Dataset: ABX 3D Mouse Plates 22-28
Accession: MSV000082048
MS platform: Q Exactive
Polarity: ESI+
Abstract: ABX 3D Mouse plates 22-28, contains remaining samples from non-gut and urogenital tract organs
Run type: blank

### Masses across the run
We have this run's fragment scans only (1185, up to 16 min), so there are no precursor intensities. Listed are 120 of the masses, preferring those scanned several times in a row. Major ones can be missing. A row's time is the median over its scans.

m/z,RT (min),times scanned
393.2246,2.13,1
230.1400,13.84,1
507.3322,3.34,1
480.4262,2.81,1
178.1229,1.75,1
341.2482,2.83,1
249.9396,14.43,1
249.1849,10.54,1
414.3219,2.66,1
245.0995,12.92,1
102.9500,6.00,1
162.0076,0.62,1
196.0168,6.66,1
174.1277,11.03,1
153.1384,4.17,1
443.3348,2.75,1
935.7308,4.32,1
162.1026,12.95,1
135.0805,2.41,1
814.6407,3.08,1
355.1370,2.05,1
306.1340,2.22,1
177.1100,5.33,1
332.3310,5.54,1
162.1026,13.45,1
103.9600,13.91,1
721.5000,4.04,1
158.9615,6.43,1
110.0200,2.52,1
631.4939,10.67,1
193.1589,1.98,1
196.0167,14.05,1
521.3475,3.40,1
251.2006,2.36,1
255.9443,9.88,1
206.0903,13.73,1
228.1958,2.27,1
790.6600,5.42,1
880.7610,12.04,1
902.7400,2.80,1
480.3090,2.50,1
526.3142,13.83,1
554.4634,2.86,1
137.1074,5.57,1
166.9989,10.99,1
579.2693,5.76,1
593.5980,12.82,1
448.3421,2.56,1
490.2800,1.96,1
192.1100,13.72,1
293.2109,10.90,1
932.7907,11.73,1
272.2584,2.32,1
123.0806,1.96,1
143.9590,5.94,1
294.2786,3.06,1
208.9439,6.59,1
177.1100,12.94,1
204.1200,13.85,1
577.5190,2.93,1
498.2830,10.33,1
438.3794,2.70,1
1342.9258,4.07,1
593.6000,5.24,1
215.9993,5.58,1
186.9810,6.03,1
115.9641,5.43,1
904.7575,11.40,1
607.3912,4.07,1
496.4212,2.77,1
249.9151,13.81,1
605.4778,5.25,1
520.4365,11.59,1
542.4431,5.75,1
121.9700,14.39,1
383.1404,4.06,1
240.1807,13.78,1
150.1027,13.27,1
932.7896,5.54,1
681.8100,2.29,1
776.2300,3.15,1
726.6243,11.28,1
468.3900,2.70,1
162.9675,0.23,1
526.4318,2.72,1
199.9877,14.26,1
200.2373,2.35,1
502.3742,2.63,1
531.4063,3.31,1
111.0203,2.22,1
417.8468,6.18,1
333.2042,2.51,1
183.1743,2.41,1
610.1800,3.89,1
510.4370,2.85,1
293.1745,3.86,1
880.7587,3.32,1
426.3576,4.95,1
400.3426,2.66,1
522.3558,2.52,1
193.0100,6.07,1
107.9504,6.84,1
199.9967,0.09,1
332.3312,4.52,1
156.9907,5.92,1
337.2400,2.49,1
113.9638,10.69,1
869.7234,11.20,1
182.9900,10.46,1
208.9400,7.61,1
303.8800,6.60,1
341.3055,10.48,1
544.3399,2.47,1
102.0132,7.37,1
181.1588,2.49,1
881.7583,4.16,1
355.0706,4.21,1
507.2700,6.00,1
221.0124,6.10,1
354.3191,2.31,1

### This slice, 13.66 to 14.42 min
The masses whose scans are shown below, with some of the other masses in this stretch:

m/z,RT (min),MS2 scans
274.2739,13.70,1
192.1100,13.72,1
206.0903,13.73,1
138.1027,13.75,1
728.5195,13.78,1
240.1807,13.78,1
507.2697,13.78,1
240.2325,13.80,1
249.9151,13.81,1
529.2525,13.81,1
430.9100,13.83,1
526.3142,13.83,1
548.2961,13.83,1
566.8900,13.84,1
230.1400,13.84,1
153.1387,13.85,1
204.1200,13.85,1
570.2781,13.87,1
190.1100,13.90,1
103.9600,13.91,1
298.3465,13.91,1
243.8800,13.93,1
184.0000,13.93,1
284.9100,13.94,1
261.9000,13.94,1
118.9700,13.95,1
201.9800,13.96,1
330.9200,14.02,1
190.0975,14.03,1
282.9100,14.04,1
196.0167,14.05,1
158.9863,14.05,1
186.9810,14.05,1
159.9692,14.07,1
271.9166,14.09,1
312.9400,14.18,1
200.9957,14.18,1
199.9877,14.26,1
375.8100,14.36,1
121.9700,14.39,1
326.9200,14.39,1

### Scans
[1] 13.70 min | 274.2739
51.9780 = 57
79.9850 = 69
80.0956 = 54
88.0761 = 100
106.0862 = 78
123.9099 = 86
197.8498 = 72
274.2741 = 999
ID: Ion formula C16H36NO2+; adduct and structure open.

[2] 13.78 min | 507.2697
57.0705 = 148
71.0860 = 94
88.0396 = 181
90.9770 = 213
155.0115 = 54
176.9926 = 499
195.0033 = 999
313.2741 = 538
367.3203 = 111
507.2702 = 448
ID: Likely the lipid LPG 16:0 (C22H45O9P, [M+Na]+). (p = 0.89).
Peak assignments: 57.0705: C4H9+; 71.0860: C5H11+; 176.9926: C3H7NaO5P+; 195.0033: C3H9NaO6P+; 313.2741: C19H37O3+ loss of C3H8NaO6P; 367.3203: C21H44NaO3+ loss of CHO6P; 507.2702: C22H45NaO9P+ (precursor)

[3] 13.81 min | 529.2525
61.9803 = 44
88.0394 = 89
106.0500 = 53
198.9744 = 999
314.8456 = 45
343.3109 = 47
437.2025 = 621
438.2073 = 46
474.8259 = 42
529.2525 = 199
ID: Elutes with scan 2, and together they fit one molecule, C22H45O9P, as [M+Na]+ there and [M+2Na-H]+ here. From this scan alone: Low-mass fragments fit 106.0500 C3H8NO3+, 88.0394 C3H6NO2+. No formula scored well. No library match.

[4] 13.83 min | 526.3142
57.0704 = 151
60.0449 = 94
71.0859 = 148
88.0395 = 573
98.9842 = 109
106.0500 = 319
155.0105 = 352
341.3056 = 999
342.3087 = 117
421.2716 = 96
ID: Lipid LPS 18:0 (C24H48NO9P, [M+H]+); chains and positions are not fixed. (p = 0.95).
Peak assignments: 57.0704: C4H9+; 60.0449: C2H6NO+; 71.0859: C5H11+; 88.0395: C3H6NO2+; 98.9842: H4O4P+; 106.0500: C3H8NO3+; 155.0105: C3H8O5P+; 341.3056: C21H41O3+ loss of C3H8NO6P; 421.2716: C21H42O6P+ loss of C3H7NO3

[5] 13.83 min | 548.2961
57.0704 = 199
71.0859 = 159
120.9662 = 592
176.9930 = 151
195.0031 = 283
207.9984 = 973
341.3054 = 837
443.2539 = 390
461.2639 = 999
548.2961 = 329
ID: Appears at about the same time as scan 4, and the two masses fit one molecule, C24H48NO9P, as [M+H]+ there and [M+Na]+ here. Lipid LPS 18:0 (C24H48NO9P, [M+Na]+); chains and positions are not fixed. (p = 0.93).
Peak assignments: 57.0704: C4H9+; 71.0859: C5H11+; 176.9930: C3H7NaO5P+; 195.0031: C3H9NaO6P+; 207.9984: C3H8NNaO6P+; 341.3054: C21H41O3+; 443.2539: C21H41NaO6P+ loss of C3H7NO3; 461.2639: C21H43NaO7P+ loss of C3H5NO2; 548.2961: C24H48NNaO9P+ (precursor)

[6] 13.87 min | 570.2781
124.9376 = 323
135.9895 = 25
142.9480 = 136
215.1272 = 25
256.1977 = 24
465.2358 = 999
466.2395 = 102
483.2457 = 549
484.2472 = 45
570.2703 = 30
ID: Elutes with scan 4, and the two masses fit one molecule, C24H48NO9P, as [M+H]+ there and [M+2Na-H]+ here. Going by this scan only: Candidate ion formulas, none certain: C25H50NO7P2S+, score 0.85. The first would be C25H49NO7P2S as [M+H]+. Under C25H50NO7P2S+: assigned product ions: 483.2457 C22H45O5P2S+, 465.2358 C22H43O4P2S+. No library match.

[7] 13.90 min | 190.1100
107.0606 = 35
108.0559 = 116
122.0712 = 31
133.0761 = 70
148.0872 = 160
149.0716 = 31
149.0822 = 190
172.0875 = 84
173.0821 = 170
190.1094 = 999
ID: Ion formula C9H12N5+; adduct and structure open. (p = 1.00).
Peak assignments: 107.0606: C6H7N2+ loss of C3H5N3; 108.0559: C5H6N3+ loss of C4H6N2; 122.0712: C6H8N3+ loss of C3H4N2; 133.0761: C8H9N2+ loss of CH3N3; 148.0872: C8H10N3+ loss of CH2N2; 149.0822: C7H9N4+ loss of C2H3N; 173.0821: C9H9N4+ loss of NH3; 190.1094: C9H12N5+ (precursor)

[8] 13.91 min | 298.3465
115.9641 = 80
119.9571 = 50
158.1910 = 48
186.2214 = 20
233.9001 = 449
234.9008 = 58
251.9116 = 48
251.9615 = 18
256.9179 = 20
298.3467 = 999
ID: Ion formula C20H44N+; adduct and structure open. This scan alone may not settle the call.

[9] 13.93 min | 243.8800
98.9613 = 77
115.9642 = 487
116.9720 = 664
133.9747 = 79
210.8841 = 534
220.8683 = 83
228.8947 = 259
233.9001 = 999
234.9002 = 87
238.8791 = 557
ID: Likely inorganic or metal-containing ion. (p = 0.80)

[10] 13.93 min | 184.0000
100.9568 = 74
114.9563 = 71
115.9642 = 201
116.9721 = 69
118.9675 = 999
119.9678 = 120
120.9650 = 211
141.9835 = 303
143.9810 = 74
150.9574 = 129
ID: Likely inorganic or metal-containing ion. (p = 0.80)

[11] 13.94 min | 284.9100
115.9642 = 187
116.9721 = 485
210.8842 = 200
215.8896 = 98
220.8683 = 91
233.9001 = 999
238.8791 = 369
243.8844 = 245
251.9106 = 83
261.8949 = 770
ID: Likely inorganic or metal-containing ion. (p = 0.80)

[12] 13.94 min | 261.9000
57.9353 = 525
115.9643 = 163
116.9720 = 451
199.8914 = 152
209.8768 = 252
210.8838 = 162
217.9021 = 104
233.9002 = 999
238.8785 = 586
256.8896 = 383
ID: Likely inorganic or metal-containing ion. (p = 0.80)

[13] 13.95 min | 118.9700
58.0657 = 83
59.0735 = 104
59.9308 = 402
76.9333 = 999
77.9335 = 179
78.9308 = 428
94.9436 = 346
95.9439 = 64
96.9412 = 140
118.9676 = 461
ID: Likely inorganic or metal-containing ion. (p = 0.80)

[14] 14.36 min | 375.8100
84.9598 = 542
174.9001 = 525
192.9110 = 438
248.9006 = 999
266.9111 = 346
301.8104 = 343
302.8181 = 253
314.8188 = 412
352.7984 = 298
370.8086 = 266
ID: Likely inorganic or metal-containing ion. (p = 0.80)

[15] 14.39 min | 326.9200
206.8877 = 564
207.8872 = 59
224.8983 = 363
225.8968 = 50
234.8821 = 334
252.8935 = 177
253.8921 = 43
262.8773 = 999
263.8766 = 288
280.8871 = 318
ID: Likely inorganic or metal-containing ion. (p = 0.80)

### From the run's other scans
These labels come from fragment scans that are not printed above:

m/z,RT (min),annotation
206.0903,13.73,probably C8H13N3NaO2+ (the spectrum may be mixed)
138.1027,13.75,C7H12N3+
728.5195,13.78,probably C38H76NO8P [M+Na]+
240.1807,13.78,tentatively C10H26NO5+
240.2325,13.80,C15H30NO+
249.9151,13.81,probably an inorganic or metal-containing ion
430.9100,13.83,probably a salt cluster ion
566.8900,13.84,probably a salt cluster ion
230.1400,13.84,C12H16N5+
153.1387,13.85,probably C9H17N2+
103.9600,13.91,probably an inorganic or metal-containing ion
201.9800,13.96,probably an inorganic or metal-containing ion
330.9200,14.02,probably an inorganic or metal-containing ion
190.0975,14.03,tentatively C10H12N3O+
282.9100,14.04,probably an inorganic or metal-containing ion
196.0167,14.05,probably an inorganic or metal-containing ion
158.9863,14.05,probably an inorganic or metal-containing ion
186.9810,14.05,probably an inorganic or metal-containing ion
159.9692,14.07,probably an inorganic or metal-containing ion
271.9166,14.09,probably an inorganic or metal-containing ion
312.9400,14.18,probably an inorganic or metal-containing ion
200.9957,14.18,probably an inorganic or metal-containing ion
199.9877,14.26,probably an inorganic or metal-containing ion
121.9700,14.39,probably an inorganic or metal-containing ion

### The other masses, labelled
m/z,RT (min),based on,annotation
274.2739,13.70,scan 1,probably C16H36NO2+
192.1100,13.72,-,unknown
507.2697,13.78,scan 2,"likely LPG 16:0, C22H45O9P [M+Na]+"
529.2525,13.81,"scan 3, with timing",probably [M+2Na-H]+ of the molecule that gives 507.2697 (likely LPG 16:0)
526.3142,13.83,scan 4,"LPS 18:0, C24H48NO9P [M+H]+"
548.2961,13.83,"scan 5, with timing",probably [M+Na]+ of the molecule that gives 526.3142 (LPS 18:0)
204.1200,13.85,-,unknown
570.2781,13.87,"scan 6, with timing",probably [M+2Na-H]+ of the molecule that gives 526.3142 (LPS 18:0)
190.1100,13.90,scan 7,C9H12N5+
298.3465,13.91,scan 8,probably C20H44N+
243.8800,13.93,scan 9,probably an inorganic or metal-containing ion
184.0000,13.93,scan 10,probably an inorganic or metal-containing ion
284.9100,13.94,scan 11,probably an inorganic or metal-containing ion
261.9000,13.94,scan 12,probably an inorganic or metal-containing ion
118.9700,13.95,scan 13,probably an inorganic or metal-containing ion
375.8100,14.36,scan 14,probably an inorganic or metal-containing ion
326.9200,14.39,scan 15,probably an inorganic or metal-containing ion

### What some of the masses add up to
- At 13.78 min, 2 masses probably come from one molecule, likely LPG 16:0 (C22H45O9P): 507.2697 [M+Na]+ and 529.2525 [M+2Na-H]+.
- At 13.83 min, 3 masses probably come from one molecule, LPS 18:0 (C24H48NO9P): 526.3142 [M+H]+, 548.2961 [M+Na]+ and 570.2781 [M+2Na-H]+.